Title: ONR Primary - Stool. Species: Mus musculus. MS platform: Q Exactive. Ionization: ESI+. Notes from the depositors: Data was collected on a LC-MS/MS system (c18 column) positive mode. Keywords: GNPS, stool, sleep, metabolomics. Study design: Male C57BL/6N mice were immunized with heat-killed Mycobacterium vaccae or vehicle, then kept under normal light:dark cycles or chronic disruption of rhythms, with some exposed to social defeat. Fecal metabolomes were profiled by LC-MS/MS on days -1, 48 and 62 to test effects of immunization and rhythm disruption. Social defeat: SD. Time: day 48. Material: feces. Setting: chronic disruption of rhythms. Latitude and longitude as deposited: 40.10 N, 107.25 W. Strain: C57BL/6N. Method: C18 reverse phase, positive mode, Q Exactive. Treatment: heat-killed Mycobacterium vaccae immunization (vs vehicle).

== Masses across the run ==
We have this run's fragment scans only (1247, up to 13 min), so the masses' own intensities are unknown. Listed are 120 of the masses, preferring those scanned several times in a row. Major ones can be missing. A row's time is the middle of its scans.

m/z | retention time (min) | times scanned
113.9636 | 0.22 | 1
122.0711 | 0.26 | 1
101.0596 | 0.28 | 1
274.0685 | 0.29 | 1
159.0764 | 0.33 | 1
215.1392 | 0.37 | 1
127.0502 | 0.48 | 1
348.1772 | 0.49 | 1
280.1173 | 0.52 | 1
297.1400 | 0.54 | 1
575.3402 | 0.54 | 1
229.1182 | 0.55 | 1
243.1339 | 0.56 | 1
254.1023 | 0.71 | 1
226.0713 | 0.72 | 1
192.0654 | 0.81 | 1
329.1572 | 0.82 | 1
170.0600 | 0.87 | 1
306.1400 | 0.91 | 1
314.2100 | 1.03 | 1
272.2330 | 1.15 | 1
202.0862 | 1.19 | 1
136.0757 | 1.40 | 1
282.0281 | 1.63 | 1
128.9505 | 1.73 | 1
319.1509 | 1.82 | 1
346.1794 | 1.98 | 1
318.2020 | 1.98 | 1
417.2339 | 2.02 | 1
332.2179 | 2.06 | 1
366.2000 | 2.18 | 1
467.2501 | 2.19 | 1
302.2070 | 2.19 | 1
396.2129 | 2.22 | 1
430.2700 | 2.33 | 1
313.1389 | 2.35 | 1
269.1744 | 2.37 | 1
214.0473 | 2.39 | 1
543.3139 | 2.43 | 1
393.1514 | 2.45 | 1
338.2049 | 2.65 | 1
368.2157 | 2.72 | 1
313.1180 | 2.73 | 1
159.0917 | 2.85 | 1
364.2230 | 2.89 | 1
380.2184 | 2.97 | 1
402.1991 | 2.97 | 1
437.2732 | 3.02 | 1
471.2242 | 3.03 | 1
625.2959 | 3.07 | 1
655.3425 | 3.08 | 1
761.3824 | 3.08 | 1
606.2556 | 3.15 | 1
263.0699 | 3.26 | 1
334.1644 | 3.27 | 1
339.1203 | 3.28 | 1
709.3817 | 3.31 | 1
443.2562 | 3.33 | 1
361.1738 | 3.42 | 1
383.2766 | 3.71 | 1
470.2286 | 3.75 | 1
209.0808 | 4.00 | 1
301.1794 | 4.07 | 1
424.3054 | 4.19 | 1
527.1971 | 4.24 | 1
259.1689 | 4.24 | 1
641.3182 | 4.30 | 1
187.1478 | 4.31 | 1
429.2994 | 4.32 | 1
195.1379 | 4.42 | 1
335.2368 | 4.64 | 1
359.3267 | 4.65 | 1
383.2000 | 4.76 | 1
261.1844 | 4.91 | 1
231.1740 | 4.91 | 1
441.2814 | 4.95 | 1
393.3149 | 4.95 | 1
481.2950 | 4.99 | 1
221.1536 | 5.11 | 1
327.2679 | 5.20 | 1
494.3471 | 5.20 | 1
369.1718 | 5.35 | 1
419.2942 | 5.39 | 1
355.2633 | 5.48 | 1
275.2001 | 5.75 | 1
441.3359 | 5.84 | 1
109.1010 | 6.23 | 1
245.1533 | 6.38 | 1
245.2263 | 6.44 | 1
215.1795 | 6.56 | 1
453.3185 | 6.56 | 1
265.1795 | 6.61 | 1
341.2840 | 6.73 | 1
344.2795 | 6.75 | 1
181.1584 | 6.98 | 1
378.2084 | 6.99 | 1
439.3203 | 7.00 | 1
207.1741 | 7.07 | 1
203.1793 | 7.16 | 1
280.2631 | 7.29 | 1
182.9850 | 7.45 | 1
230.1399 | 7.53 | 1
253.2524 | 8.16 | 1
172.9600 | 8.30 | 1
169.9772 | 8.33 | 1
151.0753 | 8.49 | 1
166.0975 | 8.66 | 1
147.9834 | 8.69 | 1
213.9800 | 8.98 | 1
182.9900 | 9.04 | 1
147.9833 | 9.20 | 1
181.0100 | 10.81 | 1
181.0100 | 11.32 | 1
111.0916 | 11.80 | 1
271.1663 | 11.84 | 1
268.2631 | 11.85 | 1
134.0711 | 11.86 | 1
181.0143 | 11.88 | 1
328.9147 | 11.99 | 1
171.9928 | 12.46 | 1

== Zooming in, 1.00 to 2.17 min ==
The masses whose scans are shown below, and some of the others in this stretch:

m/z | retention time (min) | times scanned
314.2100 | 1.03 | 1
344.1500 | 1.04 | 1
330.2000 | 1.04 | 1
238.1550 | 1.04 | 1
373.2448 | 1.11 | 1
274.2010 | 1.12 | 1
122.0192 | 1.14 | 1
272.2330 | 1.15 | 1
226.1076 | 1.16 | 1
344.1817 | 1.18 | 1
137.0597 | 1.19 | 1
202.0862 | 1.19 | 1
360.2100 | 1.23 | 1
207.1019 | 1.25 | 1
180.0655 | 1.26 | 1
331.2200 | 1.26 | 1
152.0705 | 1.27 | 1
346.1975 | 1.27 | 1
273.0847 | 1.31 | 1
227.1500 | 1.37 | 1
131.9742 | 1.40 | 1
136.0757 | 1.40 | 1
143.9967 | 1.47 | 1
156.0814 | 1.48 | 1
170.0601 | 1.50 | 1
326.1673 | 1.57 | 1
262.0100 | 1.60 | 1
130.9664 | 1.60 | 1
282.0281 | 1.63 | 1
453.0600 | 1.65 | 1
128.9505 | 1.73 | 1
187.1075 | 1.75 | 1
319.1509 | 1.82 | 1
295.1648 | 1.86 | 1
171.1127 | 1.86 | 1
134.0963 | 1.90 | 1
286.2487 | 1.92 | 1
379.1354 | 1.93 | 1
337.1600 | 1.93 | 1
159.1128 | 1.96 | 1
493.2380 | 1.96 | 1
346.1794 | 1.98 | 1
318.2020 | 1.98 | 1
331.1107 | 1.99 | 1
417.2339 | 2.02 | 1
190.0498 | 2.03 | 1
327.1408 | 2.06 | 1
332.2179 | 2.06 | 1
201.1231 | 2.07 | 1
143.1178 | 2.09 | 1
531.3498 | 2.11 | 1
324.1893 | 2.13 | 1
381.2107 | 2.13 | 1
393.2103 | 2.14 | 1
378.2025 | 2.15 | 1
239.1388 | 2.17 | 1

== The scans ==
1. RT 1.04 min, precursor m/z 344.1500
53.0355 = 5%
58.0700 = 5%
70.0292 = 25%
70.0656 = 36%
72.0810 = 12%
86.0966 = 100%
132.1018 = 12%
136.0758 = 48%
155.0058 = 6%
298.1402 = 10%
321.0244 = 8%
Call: Fragments with one fitting formula: 136.0758 C8H10NO+, 132.1018 C6H14NO2+, 86.0966 C5H12N+, 72.0810 C4H10N+, 70.0656 C4H8N+, 70.0292 C3H4NO+. Ranked ion formulas (unconfirmed): C19H22NO5+ 0.27. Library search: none.

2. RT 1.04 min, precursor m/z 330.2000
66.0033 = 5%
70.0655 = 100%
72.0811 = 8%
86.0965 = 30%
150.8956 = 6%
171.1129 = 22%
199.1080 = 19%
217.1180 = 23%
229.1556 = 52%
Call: Fragments with one fitting formula: 86.0965 C5H12N+, 72.0811 C4H10N+, 70.0655 C4H8N+. Formula: undetermined. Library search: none.

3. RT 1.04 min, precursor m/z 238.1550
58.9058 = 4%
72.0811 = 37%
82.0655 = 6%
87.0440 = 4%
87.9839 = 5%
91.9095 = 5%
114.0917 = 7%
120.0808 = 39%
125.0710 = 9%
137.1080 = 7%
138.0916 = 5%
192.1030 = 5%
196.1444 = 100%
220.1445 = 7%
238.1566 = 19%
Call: Ion formula probably C12H20N3O2+. Confidence 0.70.
Peak assignments: 72.0811: C4H10N+ (C8H10N2O2 lost); 82.0655: C5H8N+ (C7H12N2O2 lost); 87.0440: C4H7O2+ (C8H13N3 lost); 114.0917: C6H12NO+ (C6H8N2O lost); 120.0808: C8H10N+ (C4H10N2O2 lost); 125.0710: C6H9N2O+ (C6H11NO lost); 137.1080: C8H13N2+ (C4H7NO2 lost); 138.0916: C8H12NO+ (C4H8N2O lost); 196.1444: C10H18N3O+ (C2H2O lost); 220.1445: C12H18N3O+ (H2O lost); 238.1566: precursor

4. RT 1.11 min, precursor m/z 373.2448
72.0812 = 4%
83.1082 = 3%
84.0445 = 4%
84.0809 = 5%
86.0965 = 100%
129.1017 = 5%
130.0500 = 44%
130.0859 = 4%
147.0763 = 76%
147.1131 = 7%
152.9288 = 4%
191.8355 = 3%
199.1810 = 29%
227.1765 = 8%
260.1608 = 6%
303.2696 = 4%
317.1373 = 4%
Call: [M+H]+ of C17H32N4O5; a weak lead is Ile-Ile-Gln, CCC(C)C(N)C(=O)NC(C(=O)NC(CCC(N)=O)C(=O)O)C(C)CC or something close to it. Confidence 0.52.
Peak assignments: 84.0445: C4H6NO+; 84.0809: C5H10N+; 86.0965: C5H12N+; 129.1017: C6H13N2O+; 130.0500: C5H8NO3+; 147.0763: C5H11N2O3+; 147.1131: C6H15N2O2+; 199.1810: C11H23N2O+ (C6H10N2O4 lost); 260.1608: C11H22N3O4+ (C6H11NO lost)
Chance of each structure for C17H32N4O5 [M+H]+: Ile-Ile-Gln, CCC(C)C(N)C(=O)NC(C(=O)NC(CCC(N)=O)C(=O)O)C(C)CC, p=0.12; Ile-Leu-Gln, CCC(C)C(N)C(=O)NC(CC(C)C)C(=O)NC(CCC(N)=O)C(=O)O, p=0.04; Leu-Leu-Gln, CC(C)CC(N)C(=O)NC(CC(C)C)C(=O)NC(CCC(N)=O)C(=O)O, p=0.03; something else, p=0.81

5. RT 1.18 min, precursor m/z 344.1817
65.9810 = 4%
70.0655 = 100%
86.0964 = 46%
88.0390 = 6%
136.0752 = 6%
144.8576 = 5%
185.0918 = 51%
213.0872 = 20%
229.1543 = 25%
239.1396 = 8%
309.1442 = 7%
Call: [M+H]+ of C15H25N3O6; a weak lead is Asp-Pro-Ile, CCC(C)C(NC(=O)C1CCCN1C(=O)C(N)CC(=O)O)C(=O)O or something close to it. Confidence 0.52.
Peak assignments: 70.0655: C4H8N+; 86.0964: C5H12N+; 88.0390: C3H6NO2+; 136.0752: C8H10NO+; 185.0918: C8H13N2O3+ (C7H13NO3 lost); 213.0872: C9H13N2O4+ (C6H13NO2 lost); 229.1543: C11H21N2O3+ (C4H5NO3 lost); 239.1396: C12H19N2O3+ (C3H7NO3 lost); 309.1442: C15H21N2O5+ (H2O + NH3 lost)
Chance of each structure for C15H25N3O6 [M+H]+: Asp-Pro-Ile, CCC(C)C(NC(=O)C1CCCN1C(=O)C(N)CC(=O)O)C(=O)O, p=0.16; Asp-Pro-Leu, CC(C)CC(NC(=O)C1CCCN1C(=O)C(N)CC(=O)O)C(=O)O, p=0.16; something else, p=0.68

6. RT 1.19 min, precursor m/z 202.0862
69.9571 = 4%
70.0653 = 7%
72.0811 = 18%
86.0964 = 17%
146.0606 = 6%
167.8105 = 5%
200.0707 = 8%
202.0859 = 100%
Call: Level 4: C12H12NO2+.
Peak assignments: 70.0653: C4H8N+ (C8H4O2 lost); 146.0606: C9H8NO+ (C3H4O lost); 202.0859: precursor

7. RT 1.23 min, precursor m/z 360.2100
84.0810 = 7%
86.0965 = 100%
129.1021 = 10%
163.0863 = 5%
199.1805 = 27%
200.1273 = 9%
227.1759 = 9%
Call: Ranked ion formulas (unconfirmed): C20H30N3OS+ 0.59. The first would be C20H29N3OS as [M+H]+. Assuming C20H30N3OS+: assigned product ions: 199.1805 C11H23N2O+, 163.0863 C9H11N2O+, 129.1021 C6H13N2O+, 86.0965 C5H12N+, 84.0810 C5H10N+. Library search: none.

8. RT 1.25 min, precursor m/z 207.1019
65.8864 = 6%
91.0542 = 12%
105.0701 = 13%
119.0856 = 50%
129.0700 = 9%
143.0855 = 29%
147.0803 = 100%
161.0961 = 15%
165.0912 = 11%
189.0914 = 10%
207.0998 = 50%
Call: Ion formula C12H15O3+; adduct and structure open. Confidence 1.00.
Peak assignments: 91.0542: C7H7+ (C5H8O3 lost); 105.0701: C8H9+ (C4H6O3 lost); 119.0856: C9H11+ (C3H4O3 lost); 129.0700: C10H9+ (C2H6O3 lost); 143.0855: C11H11+ (CH2O2 + H2O lost); 147.0803: C10H11O+ (C2H4O2 lost); 161.0961: C11H13O+ (CH2O2 lost); 165.0912: C10H13O2+ (C2H2O lost); 189.0914: C12H13O2+ (H2O lost); 207.0998: precursor

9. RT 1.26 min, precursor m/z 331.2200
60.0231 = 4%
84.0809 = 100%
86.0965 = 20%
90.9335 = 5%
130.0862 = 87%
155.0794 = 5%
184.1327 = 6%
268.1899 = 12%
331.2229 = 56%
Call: Fragments with one fitting formula: 130.0862 C6H12NO2+, 86.0965 C5H12N+, 84.0809 C5H10N+. Formula: undetermined. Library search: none.

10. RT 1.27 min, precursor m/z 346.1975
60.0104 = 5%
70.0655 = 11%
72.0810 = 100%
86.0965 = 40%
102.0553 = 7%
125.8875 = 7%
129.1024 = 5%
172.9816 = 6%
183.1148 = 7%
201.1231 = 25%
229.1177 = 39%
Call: Ion C15H28N3O6+, likely [M+H]+ of C15H27N3O6; structure open. Confidence 0.97.
Peak assignments: 70.0655: C4H8N+; 72.0810: C4H10N+; 86.0965: C5H12N+; 102.0553: C4H8NO2+; 129.1024: C6H13N2O+; 201.1231: C9H17N2O3+ (C6H11NO3 lost); 229.1177: C10H17N2O4+ (C5H11NO2 lost)
Chance of each structure for C15H27N3O6 [M+H]+: Val-Glu-Val, CC(C)C(N)C(=O)NC(CCC(=O)O)C(=O)NC(C(=O)O)C(C)C, p=0.28; Glu-Val-Val, CC(C)C(NC(=O)C(NC(=O)C(N)CCC(=O)O)C(C)C)C(=O)O, p=0.10; something else, p=0.62

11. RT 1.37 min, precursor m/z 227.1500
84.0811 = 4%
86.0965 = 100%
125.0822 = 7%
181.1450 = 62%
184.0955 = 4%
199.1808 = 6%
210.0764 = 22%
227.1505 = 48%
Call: Ion C10H19N4O2+, likely [M+H]+ of C10H18N4O2; structure open. Confidence 0.98.
Peak assignments: 86.0965: C5H12N+ (C5H7N3O2 lost); 125.0822: C5H9N4+ (C5H10O2 lost); 181.1450: C9H17N4+ (CH2O2 lost); 227.1505: precursor
Chance of each structure for C10H18N4O2 [M+H]+: CC(C)CC(NCc1cn(C)nn1)C(=O)O, p=0.32; CC(C)CC(NCc1ncnn1C)C(=O)O, p=0.03; something else, p=0.65

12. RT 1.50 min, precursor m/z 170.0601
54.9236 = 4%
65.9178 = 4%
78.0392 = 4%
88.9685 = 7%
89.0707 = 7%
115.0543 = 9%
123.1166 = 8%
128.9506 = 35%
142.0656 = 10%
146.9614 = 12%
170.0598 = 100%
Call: Ion formula C11H8NO+; adduct and structure open.

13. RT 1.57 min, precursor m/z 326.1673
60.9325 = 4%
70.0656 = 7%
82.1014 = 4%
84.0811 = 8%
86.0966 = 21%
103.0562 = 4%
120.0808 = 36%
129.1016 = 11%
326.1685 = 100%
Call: Ion formula probably C19H24N3S+. A better scan would help confirm this. Confidence 0.53.
Peak assignments: 70.0656: C4H8N+; 84.0811: C5H10N+; 86.0966: C5H12N+; 120.0808: C8H10N+; 326.1685: precursor
Chance of each structure for C19H23N3S [M+H]+: Dazidamine, CN(C)CCCSc1c2ccccc2nn1Cc1ccccc1, p=0.13; something else, p=0.87

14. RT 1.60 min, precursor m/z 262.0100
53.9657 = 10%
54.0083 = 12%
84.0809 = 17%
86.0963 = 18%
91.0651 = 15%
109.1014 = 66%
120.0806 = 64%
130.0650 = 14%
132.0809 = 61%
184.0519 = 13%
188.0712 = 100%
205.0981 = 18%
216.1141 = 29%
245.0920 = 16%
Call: Formula: undetermined. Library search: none.

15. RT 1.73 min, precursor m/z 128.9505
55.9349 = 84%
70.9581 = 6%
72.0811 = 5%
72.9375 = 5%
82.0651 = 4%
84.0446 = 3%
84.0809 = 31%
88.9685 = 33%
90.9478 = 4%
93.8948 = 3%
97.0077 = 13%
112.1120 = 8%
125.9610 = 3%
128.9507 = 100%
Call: Reads as inorganic or metal-containing ion. Confidence 0.80.

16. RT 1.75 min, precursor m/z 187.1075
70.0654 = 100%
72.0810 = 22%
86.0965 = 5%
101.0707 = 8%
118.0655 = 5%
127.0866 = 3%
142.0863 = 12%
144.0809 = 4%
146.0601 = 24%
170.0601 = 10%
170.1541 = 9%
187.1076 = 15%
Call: Ion C8H15N2O3+, likely [M+H]+ of C8H14N2O3; structure open. Confidence 0.92.
Peak assignments: 70.0654: C4H8N+ (C4H7NO3 lost); 72.0810: C4H10N+ (C4H5NO3 lost); 86.0965: C5H12N+ (C3H3NO3 lost); 101.0707: C4H9N2O+ (C4H6O2 lost); 142.0863: C7H12NO2+ (CH3NO lost); 187.1076: precursor
Chance of each structure for C8H14N2O3 [M+H]+: H-pro-ala-oh, CC(NC(=O)C1CCCN1)C(=O)O, p=0.48; something else, p=0.52

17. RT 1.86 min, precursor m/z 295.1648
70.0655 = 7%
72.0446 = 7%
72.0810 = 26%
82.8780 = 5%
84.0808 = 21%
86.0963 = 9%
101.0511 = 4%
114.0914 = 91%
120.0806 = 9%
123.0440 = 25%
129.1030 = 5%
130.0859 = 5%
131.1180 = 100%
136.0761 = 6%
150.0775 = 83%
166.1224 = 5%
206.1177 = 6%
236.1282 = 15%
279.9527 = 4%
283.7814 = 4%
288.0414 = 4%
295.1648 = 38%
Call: Ion C15H23N2O4+, likely [M+H]+ of C15H22N2O4; structure open. Confidence 0.95.
Peak assignments: 70.0655: C4H8N+; 72.0446: C3H6NO+; 72.0810: C4H10N+; 84.0808: C5H10N+; 86.0963: C5H12N+; 114.0914: C6H12NO+ (C9H11NO3 lost); 120.0806: C8H10N+ (C7H13NO4 lost); 123.0440: C7H7O2+ (C8H16N2O2 lost); 129.1030: C6H13N2O+ (C9H10O3 lost); 130.0859: C6H12NO2+ (C9H11NO2 lost); 131.1180: C6H15N2O+ (C9H8O3 lost); 136.0761: C8H10NO+ (C7H13NO3 lost); 166.1224: C10H16NO+ (C5H7NO3 lost); 206.1177: C12H16NO2+ (C3H7NO2 lost); 236.1282: C13H18NO3+ (C2H5NO lost); 295.1648: precursor
Chance of each structure for C15H22N2O4 [M+H]+: CC(=O)NCCCCNC(=O)CCc1ccc(O)c(O)c1 (in silico), p=0.22; something else, p=0.78

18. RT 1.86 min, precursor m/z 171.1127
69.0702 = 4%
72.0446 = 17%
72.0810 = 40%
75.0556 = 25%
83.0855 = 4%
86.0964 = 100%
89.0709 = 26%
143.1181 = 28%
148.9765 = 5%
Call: Ion formula C8H15N2O2+; adduct and structure open. Confidence 1.00.
Peak assignments: 69.0702: C5H9+ (C3H6N2O2 lost); 72.0446: C3H6NO+ (C5H9NO lost); 72.0810: C4H10N+ (C4H5NO2 lost); 75.0556: C2H7N2O+ (C6H8O lost); 86.0964: C5H12N+ (C3H3NO2 lost); 89.0709: C3H9N2O+ (C5H6O lost); 143.1181: C7H15N2O+ (CO lost)

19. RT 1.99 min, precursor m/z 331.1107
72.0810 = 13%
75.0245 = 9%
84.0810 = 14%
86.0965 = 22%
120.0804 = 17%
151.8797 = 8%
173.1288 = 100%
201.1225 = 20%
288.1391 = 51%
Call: Fragments with one fitting formula: 173.1288 C8H17N2O2+, 120.0804 C8H10N+, 86.0965 C5H12N+, 84.0810 C5H10N+, 72.0810 C4H10N+. Formula: undetermined. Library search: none.

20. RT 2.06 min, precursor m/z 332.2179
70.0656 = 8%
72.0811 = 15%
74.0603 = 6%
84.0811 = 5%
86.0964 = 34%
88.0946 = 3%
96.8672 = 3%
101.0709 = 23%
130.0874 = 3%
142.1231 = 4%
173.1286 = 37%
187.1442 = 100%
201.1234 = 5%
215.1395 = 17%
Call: Ion C15H30N3O5+, likely [M+H]+ of C15H29N3O5; structure open. Confidence 0.95.
Peak assignments: 70.0656: C4H8N+; 72.0811: C4H10N+; 74.0603: C3H8NO+; 84.0811: C5H10N+; 86.0964: C5H12N+; 101.0709: C4H9N2O+; 173.1286: C8H17N2O2+ (C7H13NO3 lost); 187.1442: C9H19N2O2+ (C6H11NO3 lost); 201.1234: C9H17N2O3+ (C6H13NO2 lost); 215.1395: C10H19N2O3+ (C5H11NO2 lost)
Chance of each structure for C15H29N3O5 [M+H]+: Thr-Val-Leu, CC(C)CC(NC(=O)C(NC(=O)C(N)C(C)O)C(C)C)C(=O)O, p=0.20; Thr-Val-Ile, CCC(C)C(NC(=O)C(NC(=O)C(N)C(C)O)C(C)C)C(=O)O, p=0.14; something else, p=0.66

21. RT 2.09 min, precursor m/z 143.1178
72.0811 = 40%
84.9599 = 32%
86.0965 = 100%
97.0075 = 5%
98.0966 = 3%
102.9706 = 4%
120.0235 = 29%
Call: Ion C7H15N2O+, likely [M+H]+ of C7H14N2O; structure open. Confidence 0.83.
Peak assignments: 72.0811: C4H10N+ (C3H5NO lost); 86.0965: C5H12N+ (C2H3NO lost)

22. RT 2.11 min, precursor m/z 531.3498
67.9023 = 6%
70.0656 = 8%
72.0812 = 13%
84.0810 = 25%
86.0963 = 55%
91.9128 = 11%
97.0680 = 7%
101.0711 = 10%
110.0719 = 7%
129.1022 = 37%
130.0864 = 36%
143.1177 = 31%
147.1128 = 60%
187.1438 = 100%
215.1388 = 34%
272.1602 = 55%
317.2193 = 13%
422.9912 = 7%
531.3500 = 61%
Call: Ion formula probably C24H47N6O7+. This ion alone may not settle the call. Confidence 0.57.
Peak assignments: 70.0656: C4H8N+; 72.0812: C4H10N+; 84.0810: C5H10N+; 86.0963: C5H12N+; 101.0711: C4H9N2O+; 110.0719: C5H8N3+; 129.1022: C6H13N2O+; 130.0864: C6H12NO2+; 143.1177: C7H15N2O+; 147.1128: C6H15N2O2+; 187.1438: C9H19N2O2+; 215.1388: C10H19N2O3+; 272.1602: C12H22N3O4+; 317.2193: C14H29N4O4+; 531.3500: precursor

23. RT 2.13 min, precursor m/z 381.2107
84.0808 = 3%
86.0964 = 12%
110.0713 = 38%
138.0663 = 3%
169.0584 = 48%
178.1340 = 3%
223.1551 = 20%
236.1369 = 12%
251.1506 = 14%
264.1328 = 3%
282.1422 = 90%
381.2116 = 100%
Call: Ion C16H30N4NaO5+, likely [M+Na]+ of C16H30N4O5; structure open. A better scan would help confirm this. Confidence 0.85.
Peak assignments: 86.0964: C5H12N+; 110.0713: C5H8N3+; 169.0584: C5H10N2NaO3+; 223.1551: C11H19N4O+ (C5H11NaO4 lost); 236.1369: C10H19N3NaO2+ (C6H11NO3 lost); 251.1506: C12H19N4O2+; 282.1422: C11H21N3NaO4+ (C5H9NO lost); 381.2116: precursor

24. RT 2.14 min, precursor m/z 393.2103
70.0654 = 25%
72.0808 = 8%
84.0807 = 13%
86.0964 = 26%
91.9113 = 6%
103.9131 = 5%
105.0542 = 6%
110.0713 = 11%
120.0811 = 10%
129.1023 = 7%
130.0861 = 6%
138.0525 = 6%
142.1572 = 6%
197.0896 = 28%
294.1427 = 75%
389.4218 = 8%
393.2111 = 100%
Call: Fragments with one fitting formula: 130.0861 C6H12NO2+, 129.1023 C6H13N2O+, 120.0811 C8H10N+, 110.0713 C5H8N3+, 105.0542 C4H9O3+, 86.0964 C5H12N+, 84.0807 C5H10N+, 72.0808 C4H10N+, 70.0654 C4H8N+. Formula: undetermined. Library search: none.

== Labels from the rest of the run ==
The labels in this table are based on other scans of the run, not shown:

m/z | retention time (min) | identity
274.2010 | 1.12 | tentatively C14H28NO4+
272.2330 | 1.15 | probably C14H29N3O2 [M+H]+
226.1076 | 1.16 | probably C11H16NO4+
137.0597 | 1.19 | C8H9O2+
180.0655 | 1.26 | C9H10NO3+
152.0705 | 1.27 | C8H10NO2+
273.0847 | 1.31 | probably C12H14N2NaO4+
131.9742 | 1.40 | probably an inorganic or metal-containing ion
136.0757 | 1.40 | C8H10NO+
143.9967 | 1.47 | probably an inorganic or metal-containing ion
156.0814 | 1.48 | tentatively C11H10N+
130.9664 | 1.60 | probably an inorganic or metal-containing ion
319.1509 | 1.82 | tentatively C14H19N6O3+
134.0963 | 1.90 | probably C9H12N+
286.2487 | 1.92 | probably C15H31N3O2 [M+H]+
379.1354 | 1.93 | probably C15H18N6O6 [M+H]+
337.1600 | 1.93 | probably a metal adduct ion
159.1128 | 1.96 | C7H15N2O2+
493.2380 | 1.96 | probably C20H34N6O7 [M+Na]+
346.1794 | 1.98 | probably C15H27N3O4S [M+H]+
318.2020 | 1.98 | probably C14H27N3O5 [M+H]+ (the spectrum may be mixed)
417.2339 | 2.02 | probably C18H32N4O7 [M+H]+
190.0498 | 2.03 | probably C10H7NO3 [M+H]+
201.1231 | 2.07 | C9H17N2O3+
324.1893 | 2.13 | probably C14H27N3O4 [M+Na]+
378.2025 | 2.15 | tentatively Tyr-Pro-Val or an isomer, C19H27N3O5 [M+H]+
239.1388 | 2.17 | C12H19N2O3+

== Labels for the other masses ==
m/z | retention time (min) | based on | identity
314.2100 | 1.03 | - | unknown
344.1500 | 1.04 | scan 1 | unknown
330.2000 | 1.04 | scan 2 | unknown
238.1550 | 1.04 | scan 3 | tentatively C12H20N3O2+
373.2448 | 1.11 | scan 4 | tentatively Ile-Ile-Gln or an isomer, C17H32N4O5 [M+H]+
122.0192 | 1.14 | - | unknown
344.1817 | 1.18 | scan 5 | tentatively Asp-Pro-Ile or an isomer, C15H25N3O6 [M+H]+
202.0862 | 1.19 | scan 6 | C12H12NO2+
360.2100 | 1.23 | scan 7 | unknown
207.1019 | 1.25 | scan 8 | C12H15O3+
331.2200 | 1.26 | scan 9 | unknown
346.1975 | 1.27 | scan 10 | probably C15H27N3O6 [M+H]+
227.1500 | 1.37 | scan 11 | probably C10H18N4O2 [M+H]+
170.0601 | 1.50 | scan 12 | probably C11H8NO+
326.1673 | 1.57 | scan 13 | tentatively C19H24N3S+
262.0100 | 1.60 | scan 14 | unknown
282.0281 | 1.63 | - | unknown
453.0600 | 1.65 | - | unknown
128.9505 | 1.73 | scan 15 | probably an inorganic or metal-containing ion
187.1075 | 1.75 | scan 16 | probably C8H14N2O3 [M+H]+
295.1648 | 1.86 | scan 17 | probably C15H22N2O4 [M+H]+
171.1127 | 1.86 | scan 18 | C8H15N2O2+
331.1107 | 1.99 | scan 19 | unknown
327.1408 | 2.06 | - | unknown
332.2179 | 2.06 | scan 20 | probably C15H29N3O5 [M+H]+
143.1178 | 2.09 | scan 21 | probably C7H14N2O [M+H]+
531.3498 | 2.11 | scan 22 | tentatively C24H47N6O7+
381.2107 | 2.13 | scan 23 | probably C16H30N4O5 [M+Na]+
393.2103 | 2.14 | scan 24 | unknown